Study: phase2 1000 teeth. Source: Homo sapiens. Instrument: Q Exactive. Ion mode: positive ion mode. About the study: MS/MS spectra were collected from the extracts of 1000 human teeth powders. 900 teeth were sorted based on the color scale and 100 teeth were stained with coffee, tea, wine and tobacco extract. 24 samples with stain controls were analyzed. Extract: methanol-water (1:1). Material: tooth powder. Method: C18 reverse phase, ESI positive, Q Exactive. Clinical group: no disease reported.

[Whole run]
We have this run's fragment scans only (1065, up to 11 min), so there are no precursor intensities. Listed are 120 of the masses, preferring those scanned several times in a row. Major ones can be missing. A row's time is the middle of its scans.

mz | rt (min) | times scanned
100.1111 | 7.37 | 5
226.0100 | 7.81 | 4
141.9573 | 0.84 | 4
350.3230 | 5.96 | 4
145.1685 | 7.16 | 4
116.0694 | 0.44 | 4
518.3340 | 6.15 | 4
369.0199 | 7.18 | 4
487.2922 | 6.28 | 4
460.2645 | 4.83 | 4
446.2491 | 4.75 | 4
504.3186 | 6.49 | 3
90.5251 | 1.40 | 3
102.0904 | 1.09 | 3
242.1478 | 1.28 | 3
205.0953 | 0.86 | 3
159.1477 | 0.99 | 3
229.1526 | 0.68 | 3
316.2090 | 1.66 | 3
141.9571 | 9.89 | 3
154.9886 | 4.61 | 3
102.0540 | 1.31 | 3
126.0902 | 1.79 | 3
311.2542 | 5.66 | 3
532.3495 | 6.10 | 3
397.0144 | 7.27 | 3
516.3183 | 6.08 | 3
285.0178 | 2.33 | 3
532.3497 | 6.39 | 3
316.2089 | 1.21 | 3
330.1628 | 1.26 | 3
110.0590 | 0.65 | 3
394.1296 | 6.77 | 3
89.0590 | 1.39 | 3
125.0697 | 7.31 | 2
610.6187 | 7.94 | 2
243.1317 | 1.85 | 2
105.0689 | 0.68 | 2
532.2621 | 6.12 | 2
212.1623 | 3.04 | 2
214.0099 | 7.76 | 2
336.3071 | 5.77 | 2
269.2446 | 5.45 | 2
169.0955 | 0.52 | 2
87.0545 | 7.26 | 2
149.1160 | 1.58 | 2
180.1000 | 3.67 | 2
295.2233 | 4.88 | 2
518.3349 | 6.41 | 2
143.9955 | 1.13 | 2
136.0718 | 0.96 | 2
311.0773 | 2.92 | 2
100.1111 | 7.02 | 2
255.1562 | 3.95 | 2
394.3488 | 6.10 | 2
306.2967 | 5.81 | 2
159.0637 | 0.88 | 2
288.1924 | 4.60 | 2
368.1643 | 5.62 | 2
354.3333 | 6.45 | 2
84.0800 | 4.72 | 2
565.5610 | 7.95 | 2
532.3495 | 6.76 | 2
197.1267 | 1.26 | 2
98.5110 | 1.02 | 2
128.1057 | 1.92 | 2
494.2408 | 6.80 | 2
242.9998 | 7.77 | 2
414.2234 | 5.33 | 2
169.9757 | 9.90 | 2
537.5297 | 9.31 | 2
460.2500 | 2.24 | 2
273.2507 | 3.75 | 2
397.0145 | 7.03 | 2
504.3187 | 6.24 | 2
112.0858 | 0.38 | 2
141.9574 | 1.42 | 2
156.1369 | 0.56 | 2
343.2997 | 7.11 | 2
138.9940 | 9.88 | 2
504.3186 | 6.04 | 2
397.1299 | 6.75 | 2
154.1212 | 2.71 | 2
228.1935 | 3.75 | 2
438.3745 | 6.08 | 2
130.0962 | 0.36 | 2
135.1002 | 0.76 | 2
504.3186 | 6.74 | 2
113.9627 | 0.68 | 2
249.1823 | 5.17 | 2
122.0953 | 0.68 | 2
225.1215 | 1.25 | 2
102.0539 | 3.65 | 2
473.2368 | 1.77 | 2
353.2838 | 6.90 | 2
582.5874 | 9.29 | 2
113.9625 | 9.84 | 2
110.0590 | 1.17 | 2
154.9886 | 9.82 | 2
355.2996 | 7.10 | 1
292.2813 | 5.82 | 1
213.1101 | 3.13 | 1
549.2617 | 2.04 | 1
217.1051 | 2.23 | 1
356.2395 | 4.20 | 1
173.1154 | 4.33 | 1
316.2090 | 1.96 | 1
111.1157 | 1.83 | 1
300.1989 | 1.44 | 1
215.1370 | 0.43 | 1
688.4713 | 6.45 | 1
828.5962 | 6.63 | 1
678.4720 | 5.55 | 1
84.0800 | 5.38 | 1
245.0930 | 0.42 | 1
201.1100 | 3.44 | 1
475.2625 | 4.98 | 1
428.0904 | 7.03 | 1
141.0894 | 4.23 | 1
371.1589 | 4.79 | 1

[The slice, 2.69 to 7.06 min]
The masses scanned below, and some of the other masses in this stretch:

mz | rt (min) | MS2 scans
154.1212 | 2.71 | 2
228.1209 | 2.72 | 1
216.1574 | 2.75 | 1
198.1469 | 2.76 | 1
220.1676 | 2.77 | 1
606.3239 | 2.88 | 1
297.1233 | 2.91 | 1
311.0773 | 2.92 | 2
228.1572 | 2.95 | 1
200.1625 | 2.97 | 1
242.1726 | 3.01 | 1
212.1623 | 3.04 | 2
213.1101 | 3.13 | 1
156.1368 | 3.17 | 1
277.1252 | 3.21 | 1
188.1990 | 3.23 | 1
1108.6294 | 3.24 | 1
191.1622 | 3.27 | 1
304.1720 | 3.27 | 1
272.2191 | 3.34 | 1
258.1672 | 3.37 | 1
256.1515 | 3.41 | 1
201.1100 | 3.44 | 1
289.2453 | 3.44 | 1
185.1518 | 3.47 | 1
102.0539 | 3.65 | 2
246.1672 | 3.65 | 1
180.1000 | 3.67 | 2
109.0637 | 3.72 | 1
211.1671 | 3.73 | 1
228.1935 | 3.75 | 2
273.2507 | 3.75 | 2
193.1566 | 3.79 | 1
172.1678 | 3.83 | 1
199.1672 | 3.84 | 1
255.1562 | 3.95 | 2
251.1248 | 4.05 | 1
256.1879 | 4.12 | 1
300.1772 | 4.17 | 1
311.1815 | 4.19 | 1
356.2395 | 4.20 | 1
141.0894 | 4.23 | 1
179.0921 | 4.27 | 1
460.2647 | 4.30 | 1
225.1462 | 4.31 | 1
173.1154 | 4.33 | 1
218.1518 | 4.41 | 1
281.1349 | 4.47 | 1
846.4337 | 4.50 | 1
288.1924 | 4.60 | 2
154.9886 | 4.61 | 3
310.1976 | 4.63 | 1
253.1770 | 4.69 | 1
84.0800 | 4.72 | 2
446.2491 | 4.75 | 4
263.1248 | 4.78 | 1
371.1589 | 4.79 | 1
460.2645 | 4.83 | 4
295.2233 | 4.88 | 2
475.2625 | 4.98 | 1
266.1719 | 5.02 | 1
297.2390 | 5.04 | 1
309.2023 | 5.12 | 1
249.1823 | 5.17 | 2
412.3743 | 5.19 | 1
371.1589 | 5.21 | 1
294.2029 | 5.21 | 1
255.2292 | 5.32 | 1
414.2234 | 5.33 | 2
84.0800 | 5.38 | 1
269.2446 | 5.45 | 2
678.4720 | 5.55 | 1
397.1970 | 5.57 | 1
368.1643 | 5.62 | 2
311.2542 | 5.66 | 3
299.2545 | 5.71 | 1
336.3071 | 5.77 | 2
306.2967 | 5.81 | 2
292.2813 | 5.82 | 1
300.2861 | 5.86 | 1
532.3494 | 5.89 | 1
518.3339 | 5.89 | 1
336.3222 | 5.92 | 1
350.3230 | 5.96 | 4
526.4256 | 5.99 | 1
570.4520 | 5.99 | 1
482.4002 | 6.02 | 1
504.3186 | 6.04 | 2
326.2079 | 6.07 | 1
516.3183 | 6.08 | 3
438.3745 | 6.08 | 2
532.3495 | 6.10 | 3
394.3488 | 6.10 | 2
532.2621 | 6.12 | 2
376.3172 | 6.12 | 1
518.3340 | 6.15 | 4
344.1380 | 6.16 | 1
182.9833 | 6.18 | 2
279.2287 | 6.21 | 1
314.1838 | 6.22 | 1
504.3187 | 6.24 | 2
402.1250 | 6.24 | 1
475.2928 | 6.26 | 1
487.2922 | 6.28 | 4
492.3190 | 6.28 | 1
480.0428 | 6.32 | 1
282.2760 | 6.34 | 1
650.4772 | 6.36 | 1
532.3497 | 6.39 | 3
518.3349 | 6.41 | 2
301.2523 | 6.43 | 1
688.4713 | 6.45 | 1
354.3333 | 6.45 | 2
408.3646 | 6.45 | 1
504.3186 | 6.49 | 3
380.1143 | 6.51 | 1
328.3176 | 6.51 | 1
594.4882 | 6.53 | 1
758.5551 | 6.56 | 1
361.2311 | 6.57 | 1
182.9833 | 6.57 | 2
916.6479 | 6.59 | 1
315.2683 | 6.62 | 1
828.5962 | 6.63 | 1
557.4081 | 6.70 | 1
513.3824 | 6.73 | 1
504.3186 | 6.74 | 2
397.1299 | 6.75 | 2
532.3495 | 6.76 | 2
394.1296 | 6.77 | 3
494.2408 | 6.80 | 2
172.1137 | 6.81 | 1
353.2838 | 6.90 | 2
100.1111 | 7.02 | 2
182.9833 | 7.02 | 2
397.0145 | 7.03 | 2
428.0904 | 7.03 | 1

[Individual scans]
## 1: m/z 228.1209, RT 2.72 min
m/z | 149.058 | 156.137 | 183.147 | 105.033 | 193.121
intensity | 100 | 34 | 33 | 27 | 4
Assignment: The ion is C11H18NO4+. Class: Benzene and substituted derivatives.

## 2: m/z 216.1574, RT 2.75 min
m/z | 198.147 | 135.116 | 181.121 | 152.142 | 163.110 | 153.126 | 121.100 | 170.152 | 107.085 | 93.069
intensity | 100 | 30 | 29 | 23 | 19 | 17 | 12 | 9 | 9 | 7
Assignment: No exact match. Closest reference: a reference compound, CCCC(C)CC(CN)CC(=O)O ([M+H]+ 188.1645), shifted by +27.9949 (+CO). 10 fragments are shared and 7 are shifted. Likely C11H21NO3, observed as [M+H]+. The link is tentative.

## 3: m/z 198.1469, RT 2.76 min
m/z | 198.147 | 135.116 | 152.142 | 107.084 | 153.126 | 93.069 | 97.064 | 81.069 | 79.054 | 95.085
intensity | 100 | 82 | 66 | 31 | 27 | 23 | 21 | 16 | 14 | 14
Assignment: Appears at about the same time as scan 2, and together they fit one molecule, C11H21NO3, as [M+H]+ there and [M+H-H2O]+ here. That would make the ion C11H20NO2+.

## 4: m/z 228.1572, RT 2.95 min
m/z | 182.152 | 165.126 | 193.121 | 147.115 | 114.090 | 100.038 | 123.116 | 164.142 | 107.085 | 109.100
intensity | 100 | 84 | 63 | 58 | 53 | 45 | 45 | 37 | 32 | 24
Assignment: The ion is C12H22NO3+.

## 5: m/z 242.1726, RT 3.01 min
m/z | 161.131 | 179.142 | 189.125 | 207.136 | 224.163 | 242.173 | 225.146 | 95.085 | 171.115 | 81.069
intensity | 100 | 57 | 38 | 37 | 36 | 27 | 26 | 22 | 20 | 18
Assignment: The ion is C13H24NO3+.

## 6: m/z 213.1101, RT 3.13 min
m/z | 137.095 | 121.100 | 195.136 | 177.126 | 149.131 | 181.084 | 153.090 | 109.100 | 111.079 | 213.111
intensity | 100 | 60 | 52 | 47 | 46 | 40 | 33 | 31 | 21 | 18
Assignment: The ion is C11H17O4+.

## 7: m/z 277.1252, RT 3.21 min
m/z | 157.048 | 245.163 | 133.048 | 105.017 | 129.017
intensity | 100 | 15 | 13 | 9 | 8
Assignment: [M+H]+ of C12H20O7: Triethyl citrate, CCOC(=O)CC(O)(CC(=O)OCC)C(=O)OCC.
Chance of each structure for C12H20O7 [M+H]+:
Triethyl citrate, CCOC(=O)CC(O)(CC(=O)OCC)C(=O)OCC, p=0.92
not listed, p=0.08

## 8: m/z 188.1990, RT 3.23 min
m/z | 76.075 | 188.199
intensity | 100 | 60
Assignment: Likely formula C11H25NO ([M+H]+, ion C11H26NO+).
Chance of each structure for C11H25NO [M+H]+:
CCCCC(CC)COCCCN, p=0.49
not listed, p=0.51

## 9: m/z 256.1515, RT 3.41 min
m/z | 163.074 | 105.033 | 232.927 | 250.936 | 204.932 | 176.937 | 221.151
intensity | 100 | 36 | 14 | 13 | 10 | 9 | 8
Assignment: The ion is C13H22NO4+. This ion alone may not settle the call.

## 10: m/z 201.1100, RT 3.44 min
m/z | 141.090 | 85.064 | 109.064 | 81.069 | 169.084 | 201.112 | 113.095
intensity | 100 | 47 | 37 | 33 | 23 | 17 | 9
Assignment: The ion is C10H17O4+.

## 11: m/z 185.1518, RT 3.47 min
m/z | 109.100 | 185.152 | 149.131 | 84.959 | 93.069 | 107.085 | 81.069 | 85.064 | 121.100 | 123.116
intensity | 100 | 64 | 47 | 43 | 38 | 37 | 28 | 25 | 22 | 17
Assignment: Likely formula C11H20O2 ([M+H]+, ion C11H21O2+).

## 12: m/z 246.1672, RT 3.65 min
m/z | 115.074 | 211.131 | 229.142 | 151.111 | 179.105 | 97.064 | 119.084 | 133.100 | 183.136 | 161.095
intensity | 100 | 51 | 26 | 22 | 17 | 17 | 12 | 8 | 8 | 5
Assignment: The ion is C12H24NO4+.

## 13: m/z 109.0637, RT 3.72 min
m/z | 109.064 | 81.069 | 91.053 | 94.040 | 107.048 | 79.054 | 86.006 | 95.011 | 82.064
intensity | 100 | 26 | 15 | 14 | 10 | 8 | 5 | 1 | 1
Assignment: The ion is C7H9O+.

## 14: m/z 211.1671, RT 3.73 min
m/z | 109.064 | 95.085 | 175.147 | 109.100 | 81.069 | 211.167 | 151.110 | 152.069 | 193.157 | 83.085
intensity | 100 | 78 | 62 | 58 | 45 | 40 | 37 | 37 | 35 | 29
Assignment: The ion is C13H23O2+.

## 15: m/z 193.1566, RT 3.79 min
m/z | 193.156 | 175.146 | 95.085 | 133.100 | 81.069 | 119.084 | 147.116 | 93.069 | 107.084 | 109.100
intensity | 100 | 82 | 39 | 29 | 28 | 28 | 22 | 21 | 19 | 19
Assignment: The ion is C13H21O+. Possibly formed in the source.

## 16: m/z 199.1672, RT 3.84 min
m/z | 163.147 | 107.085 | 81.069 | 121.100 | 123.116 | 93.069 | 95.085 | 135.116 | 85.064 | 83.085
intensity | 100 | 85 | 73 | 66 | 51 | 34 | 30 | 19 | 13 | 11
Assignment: The ion is C12H23O2+.

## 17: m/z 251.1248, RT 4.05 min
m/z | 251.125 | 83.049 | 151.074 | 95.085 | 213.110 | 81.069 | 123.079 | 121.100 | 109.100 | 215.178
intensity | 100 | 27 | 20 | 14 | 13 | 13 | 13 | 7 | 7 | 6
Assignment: The ion is C14H19O4+.

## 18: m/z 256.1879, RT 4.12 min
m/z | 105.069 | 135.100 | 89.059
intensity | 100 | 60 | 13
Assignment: Likely formula C14H22O3 ([M+NH4]+, ion C14H26NO3+).
Chance of each structure for C14H22O3 [M+NH4]+:
CCOCCOCCOC(C)c1ccccc1 (in silico), p=0.15
not listed, p=0.85

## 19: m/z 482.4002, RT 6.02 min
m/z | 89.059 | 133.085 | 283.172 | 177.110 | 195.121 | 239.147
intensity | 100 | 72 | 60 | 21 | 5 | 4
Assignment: Likely formula C25H52O7 ([M+NH4]+, ion C25H56NO7+).
Chance of each structure for C25H52O7 [M+NH4]+:
CCCCCCCCCCCCCOCCOCCOCCOCCOCCOCCO, p=0.27
CCCCCCCCCCCC(C)OCCOCCOCCOCCOCCOCCO (in silico), p=0.08
not listed, p=0.65

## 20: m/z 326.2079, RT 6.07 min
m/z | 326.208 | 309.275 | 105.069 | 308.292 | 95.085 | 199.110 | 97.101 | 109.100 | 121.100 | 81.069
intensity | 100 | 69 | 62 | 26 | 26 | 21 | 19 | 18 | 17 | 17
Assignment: Ion formula probably C21H28NO2+.

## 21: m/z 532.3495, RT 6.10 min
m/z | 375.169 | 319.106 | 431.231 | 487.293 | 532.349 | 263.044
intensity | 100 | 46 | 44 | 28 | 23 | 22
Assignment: Neutral losses: C2H7N to 487.293. Formula candidates: C31H51NO4P+ 0.42.

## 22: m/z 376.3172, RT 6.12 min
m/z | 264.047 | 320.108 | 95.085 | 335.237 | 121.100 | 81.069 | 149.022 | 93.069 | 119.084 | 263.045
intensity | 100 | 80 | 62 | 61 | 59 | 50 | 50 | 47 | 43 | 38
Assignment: The ion is C24H42NO2+.

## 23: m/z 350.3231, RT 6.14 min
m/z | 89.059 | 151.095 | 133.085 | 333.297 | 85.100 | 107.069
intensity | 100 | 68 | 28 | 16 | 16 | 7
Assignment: Neutral losses: NH3 to 333.297. Tentatively 2-[2-(2-tridecoxyethoxy)ethoxy]ethanol, CCCCCCCCCCCCCOCCOCCOCCO or a related isomer (C19H40O4, [M+NH4]+).

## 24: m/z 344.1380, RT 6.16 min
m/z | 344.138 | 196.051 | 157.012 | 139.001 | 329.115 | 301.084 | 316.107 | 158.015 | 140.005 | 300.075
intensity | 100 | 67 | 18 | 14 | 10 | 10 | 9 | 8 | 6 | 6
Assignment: Neutral losses: C2H4 to 316.107. Ion formula probably C20H23ClNO2+. This ion alone may not settle the call.

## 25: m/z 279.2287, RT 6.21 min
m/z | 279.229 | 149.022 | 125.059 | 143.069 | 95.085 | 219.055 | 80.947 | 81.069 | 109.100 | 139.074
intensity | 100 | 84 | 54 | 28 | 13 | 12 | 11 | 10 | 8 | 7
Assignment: Ion formula probably C18H31O2+.

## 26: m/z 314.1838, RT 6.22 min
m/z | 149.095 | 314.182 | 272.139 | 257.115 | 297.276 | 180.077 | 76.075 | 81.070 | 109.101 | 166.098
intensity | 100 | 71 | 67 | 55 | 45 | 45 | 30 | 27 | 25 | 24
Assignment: By mass alone: 149.095 C10H13O+, 109.101 C8H13+, 81.070 C6H9+, 76.075 C3H10NO+.

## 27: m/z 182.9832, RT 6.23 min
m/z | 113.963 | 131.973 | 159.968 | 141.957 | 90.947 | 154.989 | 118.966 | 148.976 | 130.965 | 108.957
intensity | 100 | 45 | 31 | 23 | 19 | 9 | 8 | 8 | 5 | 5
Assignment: Likely inorganic or metal-containing ion.

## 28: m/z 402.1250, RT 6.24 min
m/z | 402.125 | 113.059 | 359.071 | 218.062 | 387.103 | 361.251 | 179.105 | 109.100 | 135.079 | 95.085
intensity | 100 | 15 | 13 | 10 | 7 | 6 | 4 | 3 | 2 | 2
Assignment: By mass alone: 113.059 C6H9O2+, 109.100 C8H13+, 95.085 C7H11+. Formula candidates: C15H26NNaO8P+ 0.22.

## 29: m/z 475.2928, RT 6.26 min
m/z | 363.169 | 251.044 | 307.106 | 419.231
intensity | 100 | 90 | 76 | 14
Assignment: Neutral losses: C4H8 to 419.231. Tentatively bis(2,4-ditert-butylphenyl) hydrogen phosphate, CC(C)(C)c1ccc(OP(=O)(O)Oc2ccc(C(C)(C)C)cc2C(C)(C)C)c(C(C)(C)C)c1 (C28H43O4P, [M+H]+). Class: Organic phosphoric acids and derivatives.
Chance of each structure for C28H43O4P [M+H]+:
bis(2,4-ditert-butylphenyl) hydrogen phosphate, CC(C)(C)c1ccc(OP(=O)(O)Oc2ccc(C(C)(C)C)cc2C(C)(C)C)c(C(C)(C)C)c1, p=0.51
not listed, p=0.49

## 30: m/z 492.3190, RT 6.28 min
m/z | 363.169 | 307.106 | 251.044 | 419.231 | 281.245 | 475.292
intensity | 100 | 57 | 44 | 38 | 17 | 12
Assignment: Appears at about the same time as scan 29, and the two masses fit one molecule, C28H43O4P, as [M+H]+ there and [M+NH4]+ here. Neutral losses: NH3 to 475.292. Tentatively bis(2,4-ditert-butylphenyl) hydrogen phosphate, CC(C)(C)c1ccc(OP(=O)(O)Oc2ccc(C(C)(C)C)cc2C(C)(C)C)c(C(C)(C)C)c1 (C28H43O4P, [M+NH4]+).
Chance of each structure for C28H43O4P [M+NH4]+:
bis(2,4-ditert-butylphenyl) hydrogen phosphate, CC(C)(C)c1ccc(OP(=O)(O)Oc2ccc(C(C)(C)C)cc2C(C)(C)C)c(C(C)(C)C)c1, p=0.63
bis(2,6-ditert-butylphenyl) hydrogen phosphate, CC(C)(C)c1cccc(C(C)(C)C)c1OP(=O)(O)Oc1c(C(C)(C)C)cccc1C(C)(C)C, p=0.04
bis(3,5-ditert-butylphenyl) hydrogen phosphate, CC(C)(C)c1cc(OP(=O)(O)Oc2cc(C(C)(C)C)cc(C(C)(C)C)c2)cc(C(C)(C)C)c1, p=0.03
not listed, p=0.30

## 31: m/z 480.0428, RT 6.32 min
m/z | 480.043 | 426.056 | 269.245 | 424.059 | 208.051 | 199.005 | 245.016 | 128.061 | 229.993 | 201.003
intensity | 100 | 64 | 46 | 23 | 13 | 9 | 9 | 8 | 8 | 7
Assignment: Unassigned.

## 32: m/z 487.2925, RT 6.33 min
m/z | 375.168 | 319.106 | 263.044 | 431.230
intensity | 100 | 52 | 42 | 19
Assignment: Neutral losses: C4H8 to 431.230. Tentatively CC(C)(C)c1cc2c(c(C(C)(C)C)c1)OP(=O)(O)Oc1c(cc(C(C)(C)C)cc1C(C)(C)C)C2 (C29H43O4P, [M+H]+).
Chance of each structure for C29H43O4P [M+H]+:
CC(C)(C)c1cc2c(c(C(C)(C)C)c1)OP(=O)(O)Oc1c(cc(C(C)(C)C)cc1C(C)(C)C)C2, p=0.54
CC(C)(C)c1ccc2c(C(C)(C)C)c1Cc1c(C(C)(C)C)ccc(c1C(C)(C)C)OP(=O)(O)O2, p=0.04
COP1(=O)Oc2c(cc(C(C)(C)C)cc2C(C)(C)C)-c2cc(C(C)(C)C)cc(C(C)(C)C)c2O1, p=0.04
CC(C)(C)c1cc2c(c(C(C)(C)C)c1)Cc1c(cc(C(C)(C)C)cc1C(C)(C)C)OP(=O)(O)O2, p=0.04
not listed, p=0.34

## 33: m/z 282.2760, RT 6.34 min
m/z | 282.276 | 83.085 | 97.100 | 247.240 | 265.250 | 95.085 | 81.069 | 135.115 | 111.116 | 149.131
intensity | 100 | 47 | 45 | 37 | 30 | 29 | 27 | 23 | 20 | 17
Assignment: Neutral losses: NH3 to 265.250, H2O + NH3 to 247.240. A weak lead: FA 18:1 amide, C18H35NO, [M+H]+.

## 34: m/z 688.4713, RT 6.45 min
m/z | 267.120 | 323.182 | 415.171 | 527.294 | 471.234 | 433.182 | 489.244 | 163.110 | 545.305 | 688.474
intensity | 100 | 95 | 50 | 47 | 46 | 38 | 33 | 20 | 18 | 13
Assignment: Likely formula C40H62O8 ([M+NH4]+, ion C40H66NO8+). Class: Benzene and substituted derivatives.

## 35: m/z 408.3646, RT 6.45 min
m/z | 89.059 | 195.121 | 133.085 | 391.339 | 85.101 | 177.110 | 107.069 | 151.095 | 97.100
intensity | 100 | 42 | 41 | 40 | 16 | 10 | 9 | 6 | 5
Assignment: Neutral losses: NH3 to 391.339. Tentatively 2-[2-[2-(2-tetradecoxyethoxy)ethoxy]ethoxy]ethanol, CCCCCCCCCCCCCCOCCOCCOCCOCCO or a related isomer (C22H46O5, [M+NH4]+).

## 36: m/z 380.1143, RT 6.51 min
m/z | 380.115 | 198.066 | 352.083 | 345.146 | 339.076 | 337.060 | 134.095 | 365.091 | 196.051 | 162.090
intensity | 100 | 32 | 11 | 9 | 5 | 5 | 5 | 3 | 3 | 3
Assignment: Neutral losses: C2H4 to 352.083. By mass alone: 134.095 C9H12N+. Formula candidates: C20H24Cl2NO2+ 0.71. The first would be C20H23Cl2NO2 as [M+H]+.

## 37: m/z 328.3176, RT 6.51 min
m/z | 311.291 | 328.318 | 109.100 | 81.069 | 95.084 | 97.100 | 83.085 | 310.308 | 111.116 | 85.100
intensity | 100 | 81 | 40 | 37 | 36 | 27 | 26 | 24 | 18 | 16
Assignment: Neutral losses: NH3 to 311.291, H2O to 310.308. Likely NAE 18:0, CCCCCCCCCCCCCCCCCC(=O)NCCO or a close isomer (C20H41NO2, [M+H]+).

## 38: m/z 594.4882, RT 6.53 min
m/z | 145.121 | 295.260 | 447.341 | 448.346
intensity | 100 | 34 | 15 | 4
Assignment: By mass alone: 145.121 C8H17O2+. Formula candidates: C32H68NO8+ 0.76. The first would be C32H64O8 as [M+NH4]+.

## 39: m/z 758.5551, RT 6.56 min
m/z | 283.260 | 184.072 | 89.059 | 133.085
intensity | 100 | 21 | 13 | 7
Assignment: Likely CCCCCCCCCCCCCCCC(=O)OCCOCCOCCOCCOCCOCCOCCOCCOCCOCCOCCO or a close isomer (C38H76O13, [M+NH4]+).

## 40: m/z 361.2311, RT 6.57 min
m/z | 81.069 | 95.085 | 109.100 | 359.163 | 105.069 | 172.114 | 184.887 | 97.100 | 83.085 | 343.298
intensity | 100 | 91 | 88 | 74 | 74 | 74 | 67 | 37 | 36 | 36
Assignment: Ion formula probably C20H34NaO4+.

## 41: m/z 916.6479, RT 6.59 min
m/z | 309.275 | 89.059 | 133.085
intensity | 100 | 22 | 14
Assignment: Likely CCCCCCCCC=CCCCCCCCC(=O)OCCOCCOCCOCCOCCOCCOCCOCCOCCOCCOCCOCCOCCOCCO or a close isomer (C46H90O16, [M+NH4]+).

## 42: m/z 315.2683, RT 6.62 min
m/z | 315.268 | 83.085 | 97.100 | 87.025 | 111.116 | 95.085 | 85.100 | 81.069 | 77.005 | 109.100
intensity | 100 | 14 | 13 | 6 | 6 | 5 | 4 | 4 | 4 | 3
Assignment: Likely formula C19H38OS ([M+H]+, ion C19H39OS+).

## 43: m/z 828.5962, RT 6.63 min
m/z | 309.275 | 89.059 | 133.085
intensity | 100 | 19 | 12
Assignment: Tentatively CCCCCCCCC=CCCCCCCCC(=O)OCCOCCOCCOCCOCCOCCOCCOCCOCCOCCOCCOCCO or a related isomer (C42H82O14, [M+NH4]+).

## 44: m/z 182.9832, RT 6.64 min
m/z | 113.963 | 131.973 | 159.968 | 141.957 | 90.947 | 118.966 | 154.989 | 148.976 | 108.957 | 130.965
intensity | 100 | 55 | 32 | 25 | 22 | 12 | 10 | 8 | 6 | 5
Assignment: Likely inorganic or metal-containing ion.

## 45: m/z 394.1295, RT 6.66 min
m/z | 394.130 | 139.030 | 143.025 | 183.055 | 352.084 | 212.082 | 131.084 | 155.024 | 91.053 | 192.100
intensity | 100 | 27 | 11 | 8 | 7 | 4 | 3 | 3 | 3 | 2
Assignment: Neutral losses: C3H6 to 352.084. By mass alone: 131.084 C10H11+, 91.053 C7H7+. Formula candidates: C21H26Cl2NO2+ 0.38.

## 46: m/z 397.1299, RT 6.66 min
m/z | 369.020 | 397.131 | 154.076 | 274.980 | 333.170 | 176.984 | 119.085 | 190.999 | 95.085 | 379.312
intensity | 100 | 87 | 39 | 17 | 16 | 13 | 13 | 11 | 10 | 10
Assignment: By mass alone: 119.085 C9H11+, 95.085 C7H11+.

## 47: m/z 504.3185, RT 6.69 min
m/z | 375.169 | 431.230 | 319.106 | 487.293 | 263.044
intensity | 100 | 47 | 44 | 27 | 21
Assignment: Neutral losses: NH3 to 487.293. Tentatively CC(C)(C)c1cc2c(c(C(C)(C)C)c1)OP(=O)(O)Oc1c(cc(C(C)(C)C)cc1C(C)(C)C)C2 (C29H43O4P, [M+NH4]+).
Chance of each structure for C29H43O4P [M+NH4]+:
CC(C)(C)c1cc2c(c(C(C)(C)C)c1)OP(=O)(O)Oc1c(cc(C(C)(C)C)cc1C(C)(C)C)C2, p=0.63
not listed, p=0.37

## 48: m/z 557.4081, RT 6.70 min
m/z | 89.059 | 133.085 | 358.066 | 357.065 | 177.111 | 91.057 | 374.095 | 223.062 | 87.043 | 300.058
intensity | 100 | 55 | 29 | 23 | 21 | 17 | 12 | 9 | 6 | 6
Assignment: By mass alone: 133.085 C6H13O3+, 89.059 C4H9O2+, 87.043 C4H7O2+. Commonly read as 133.085 (polyethylene glycol unit), 89.059 (polyethylene glycol unit), though other structures fit.

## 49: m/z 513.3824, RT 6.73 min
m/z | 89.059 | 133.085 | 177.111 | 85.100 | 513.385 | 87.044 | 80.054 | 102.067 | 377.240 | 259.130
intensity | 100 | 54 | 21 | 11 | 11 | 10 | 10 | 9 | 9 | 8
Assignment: By mass alone: 133.085 C6H13O3+, 89.059 C4H9O2+, 87.044 C4H7O2+, 85.100 C6H13+. Commonly read as 133.085 (polyethylene glycol unit), 89.059 (polyethylene glycol unit), though other structures fit.

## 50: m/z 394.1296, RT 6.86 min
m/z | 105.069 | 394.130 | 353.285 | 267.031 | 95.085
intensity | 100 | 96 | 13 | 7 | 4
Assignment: By mass alone: 105.069 C8H9+. Formula candidates: C21H26Cl2NO2+ 0.40.

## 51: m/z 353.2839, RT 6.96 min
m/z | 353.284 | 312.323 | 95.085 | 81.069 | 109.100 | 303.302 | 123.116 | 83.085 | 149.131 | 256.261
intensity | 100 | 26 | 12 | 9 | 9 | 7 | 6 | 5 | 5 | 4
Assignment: By mass alone: 123.116 C9H15+, 109.100 C8H13+, 95.085 C7H11+, 83.085 C6H11+, 81.069 C6H9+.

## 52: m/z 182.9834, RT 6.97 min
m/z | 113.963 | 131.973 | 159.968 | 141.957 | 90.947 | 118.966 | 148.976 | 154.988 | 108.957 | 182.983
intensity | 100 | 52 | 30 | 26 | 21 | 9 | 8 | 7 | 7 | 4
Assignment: Likely inorganic or metal-containing ion.

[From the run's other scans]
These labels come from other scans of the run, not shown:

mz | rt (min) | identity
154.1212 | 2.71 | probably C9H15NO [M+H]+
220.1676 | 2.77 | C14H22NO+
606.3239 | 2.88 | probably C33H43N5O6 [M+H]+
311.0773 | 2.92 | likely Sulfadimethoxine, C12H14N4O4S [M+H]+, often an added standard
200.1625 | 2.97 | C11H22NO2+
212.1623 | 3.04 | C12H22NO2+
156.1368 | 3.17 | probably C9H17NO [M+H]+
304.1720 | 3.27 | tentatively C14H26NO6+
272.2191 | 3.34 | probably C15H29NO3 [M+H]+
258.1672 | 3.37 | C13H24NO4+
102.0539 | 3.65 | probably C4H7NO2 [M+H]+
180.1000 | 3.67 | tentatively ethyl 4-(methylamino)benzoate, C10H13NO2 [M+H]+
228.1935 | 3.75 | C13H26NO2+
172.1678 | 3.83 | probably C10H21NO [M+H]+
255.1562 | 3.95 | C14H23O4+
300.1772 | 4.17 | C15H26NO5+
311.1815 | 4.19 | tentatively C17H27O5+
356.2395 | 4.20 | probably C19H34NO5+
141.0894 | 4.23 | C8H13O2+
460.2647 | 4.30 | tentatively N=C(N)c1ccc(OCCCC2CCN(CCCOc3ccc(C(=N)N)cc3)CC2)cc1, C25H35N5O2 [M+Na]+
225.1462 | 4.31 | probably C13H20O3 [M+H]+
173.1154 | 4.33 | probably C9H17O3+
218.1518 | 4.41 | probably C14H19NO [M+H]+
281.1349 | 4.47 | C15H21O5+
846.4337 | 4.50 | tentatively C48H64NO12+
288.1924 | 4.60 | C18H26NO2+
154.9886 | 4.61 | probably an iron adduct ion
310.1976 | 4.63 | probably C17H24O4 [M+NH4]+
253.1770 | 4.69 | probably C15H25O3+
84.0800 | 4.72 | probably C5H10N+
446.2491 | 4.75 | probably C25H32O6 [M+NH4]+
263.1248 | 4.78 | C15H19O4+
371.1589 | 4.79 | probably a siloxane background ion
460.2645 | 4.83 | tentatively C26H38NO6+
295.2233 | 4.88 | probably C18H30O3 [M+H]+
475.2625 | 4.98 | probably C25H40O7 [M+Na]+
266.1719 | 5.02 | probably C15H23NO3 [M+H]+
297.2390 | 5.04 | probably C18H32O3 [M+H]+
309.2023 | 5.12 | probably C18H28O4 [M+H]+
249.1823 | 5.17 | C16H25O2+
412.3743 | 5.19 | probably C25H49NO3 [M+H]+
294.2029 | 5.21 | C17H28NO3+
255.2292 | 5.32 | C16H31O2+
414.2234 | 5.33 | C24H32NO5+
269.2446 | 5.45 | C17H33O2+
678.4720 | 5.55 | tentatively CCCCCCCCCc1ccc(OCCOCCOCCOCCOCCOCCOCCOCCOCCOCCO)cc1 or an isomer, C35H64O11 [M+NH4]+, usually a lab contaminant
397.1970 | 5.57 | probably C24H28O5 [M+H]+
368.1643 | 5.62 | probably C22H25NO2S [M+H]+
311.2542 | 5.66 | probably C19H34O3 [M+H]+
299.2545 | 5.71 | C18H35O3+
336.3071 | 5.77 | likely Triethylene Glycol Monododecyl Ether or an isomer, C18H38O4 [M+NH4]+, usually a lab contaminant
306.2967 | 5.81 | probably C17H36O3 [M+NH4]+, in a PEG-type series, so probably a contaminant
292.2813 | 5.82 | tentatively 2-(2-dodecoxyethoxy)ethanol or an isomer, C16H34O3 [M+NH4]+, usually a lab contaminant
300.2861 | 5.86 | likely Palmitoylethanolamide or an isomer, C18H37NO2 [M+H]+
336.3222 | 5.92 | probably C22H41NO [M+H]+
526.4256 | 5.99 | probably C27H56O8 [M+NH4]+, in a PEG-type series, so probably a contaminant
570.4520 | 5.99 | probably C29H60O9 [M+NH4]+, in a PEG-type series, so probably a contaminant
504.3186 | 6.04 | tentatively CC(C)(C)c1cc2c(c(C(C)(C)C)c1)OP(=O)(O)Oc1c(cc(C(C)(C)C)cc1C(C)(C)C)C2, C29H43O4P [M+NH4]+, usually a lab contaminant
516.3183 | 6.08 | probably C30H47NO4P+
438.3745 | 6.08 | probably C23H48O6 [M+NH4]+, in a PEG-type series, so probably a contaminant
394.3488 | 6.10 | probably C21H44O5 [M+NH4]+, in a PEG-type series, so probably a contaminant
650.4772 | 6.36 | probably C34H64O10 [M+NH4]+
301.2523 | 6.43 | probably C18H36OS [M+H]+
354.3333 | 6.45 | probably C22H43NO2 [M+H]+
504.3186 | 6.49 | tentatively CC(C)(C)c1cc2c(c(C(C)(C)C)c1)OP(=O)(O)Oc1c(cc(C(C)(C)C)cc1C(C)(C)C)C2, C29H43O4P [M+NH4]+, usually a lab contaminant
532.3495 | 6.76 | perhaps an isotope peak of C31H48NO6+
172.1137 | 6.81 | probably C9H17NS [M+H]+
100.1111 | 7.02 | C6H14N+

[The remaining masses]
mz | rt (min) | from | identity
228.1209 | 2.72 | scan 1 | C11H18NO4+
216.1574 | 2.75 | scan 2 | probably C11H21NO3 [M+H]+
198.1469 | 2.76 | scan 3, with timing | probably [M+H-H2O]+ of the molecule that gives 216.1574 (C11H21NO3)
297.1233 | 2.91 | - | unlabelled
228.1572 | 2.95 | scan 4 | C12H22NO3+
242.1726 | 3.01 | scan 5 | C13H24NO3+
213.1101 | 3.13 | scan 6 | C11H17O4+
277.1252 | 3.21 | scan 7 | Triethyl citrate, C12H20O7 [M+H]+, usually a lab contaminant
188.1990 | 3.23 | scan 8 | probably C11H25NO [M+H]+
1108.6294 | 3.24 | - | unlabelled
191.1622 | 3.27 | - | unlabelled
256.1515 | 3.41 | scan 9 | probably C13H22NO4+
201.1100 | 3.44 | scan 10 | C10H17O4+
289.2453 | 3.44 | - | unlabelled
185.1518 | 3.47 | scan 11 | probably C11H20O2 [M+H]+
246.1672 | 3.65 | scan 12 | C12H24NO4+
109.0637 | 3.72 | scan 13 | C7H9O+
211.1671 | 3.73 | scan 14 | C13H23O2+
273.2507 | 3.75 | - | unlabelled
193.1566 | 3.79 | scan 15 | C13H21O+
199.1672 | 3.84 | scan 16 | C12H23O2+
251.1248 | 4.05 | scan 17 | C14H19O4+
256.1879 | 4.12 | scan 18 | probably C14H22O3 [M+NH4]+
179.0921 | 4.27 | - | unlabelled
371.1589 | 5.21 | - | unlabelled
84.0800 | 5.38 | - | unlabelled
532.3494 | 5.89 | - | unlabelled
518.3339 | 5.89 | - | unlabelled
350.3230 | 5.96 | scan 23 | tentatively 2-[2-(2-tridecoxyethoxy)ethoxy]ethanol or an isomer, C19H40O4 [M+NH4]+, usually a lab contaminant
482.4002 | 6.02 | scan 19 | probably C25H52O7 [M+NH4]+, in a PEG-type series, so probably a contaminant
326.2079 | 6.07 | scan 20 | tentatively C21H28NO2+
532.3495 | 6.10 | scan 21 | unlabelled
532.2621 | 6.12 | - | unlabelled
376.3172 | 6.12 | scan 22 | C24H42NO2+
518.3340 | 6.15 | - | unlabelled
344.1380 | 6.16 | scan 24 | tentatively C20H23ClNO2+
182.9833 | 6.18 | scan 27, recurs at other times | probably an inorganic or metal-containing ion (perhaps background, or a peak's tail)
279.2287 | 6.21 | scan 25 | tentatively C18H31O2+
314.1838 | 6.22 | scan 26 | unlabelled
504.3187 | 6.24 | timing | probably [M+NH4]+ of the molecule that gives 487.2922 (C29H43O4P), usually a lab contaminant
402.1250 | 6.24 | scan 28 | unlabelled
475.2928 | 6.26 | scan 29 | tentatively bis(2,4-ditert-butylphenyl) hydrogen phosphate, C28H43O4P [M+H]+, usually a lab contaminant
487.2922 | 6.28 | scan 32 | tentatively CC(C)(C)c1cc2c(c(C(C)(C)C)c1)OP(=O)(O)Oc1c(cc(C(C)(C)C)cc1C(C)(C)C)C2, C29H43O4P [M+H]+, usually a lab contaminant
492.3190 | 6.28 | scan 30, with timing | probably [M+NH4]+ of the molecule that gives 475.2928 (C28H43O4P), usually a lab contaminant
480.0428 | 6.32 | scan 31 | unlabelled
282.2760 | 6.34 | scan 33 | tentatively FA 18:1 amide, C18H35NO [M+H]+, usually a lab contaminant
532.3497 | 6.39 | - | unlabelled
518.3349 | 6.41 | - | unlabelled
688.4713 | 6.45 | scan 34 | probably C40H62O8 [M+NH4]+
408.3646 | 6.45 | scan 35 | tentatively 2-[2-[2-(2-tetradecoxyethoxy)ethoxy]ethoxy]ethanol or an isomer, C22H46O5 [M+NH4]+, usually a lab contaminant
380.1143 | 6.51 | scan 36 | unlabelled
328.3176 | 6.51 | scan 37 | likely NAE 18:0 or an isomer, C20H41NO2 [M+H]+
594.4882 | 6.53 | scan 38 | unlabelled
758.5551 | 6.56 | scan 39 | likely CCCCCCCCCCCCCCCC(=O)OCCOCCOCCOCCOCCOCCOCCOCCOCCOCCOCCO or an isomer, C38H76O13 [M+NH4]+, usually a lab contaminant
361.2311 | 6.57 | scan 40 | tentatively C20H34NaO4+
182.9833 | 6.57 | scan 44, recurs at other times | probably an inorganic or metal-containing ion (perhaps background, or a peak's tail)
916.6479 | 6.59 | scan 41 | likely CCCCCCCCC=CCCCCCCCC(=O)OCCOCCOCCOCCOCCOCCOCCOCCOCCOCCOCCOCCOCCOCCO or an isomer, C46H90O16 [M+NH4]+, usually a lab contaminant
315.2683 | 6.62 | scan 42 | probably C19H38OS [M+H]+
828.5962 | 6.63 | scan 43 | tentatively CCCCCCCCC=CCCCCCCCC(=O)OCCOCCOCCOCCOCCOCCOCCOCCOCCOCCOCCOCCO or an isomer, C42H82O14 [M+NH4]+, usually a lab contaminant
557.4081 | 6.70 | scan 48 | unlabelled
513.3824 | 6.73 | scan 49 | unlabelled
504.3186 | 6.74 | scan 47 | tentatively CC(C)(C)c1cc2c(c(C(C)(C)C)c1)OP(=O)(O)Oc1c(cc(C(C)(C)C)cc1C(C)(C)C)C2, C29H43O4P [M+NH4]+, usually a lab contaminant
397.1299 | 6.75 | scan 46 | unlabelled
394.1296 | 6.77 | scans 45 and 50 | unlabelled
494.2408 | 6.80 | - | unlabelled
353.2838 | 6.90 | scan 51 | unlabelled
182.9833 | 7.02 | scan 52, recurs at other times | probably an inorganic or metal-containing ion (perhaps background, or a peak's tail)
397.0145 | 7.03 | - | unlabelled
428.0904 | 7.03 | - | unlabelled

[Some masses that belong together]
- At 2.75 min, 2 masses probably come from one molecule, C11H21NO3: 216.1574 [M+H]+ and 198.1469 [M+H-H2O]+.
- At 6.26 min, 2 masses probably come from one molecule, tentatively bis(2,4-ditert-butylphenyl) hydrogen phosphate (C28H43O4P), usually a lab contaminant: 475.2928 [M+H]+ and 492.3190 [M+NH4]+.
- At 6.28 min, 2 masses probably come from one molecule, tentatively CC(C)(C)c1cc2c(c(C(C)(C)C)c1)OP(=O)(O)Oc1c(cc(C(C)(C)C)cc1C(C)(C)C)C2 (C29H43O4P), usually a lab contaminant: 487.2922 [M+H]+ and 504.3187 [M+NH4]+.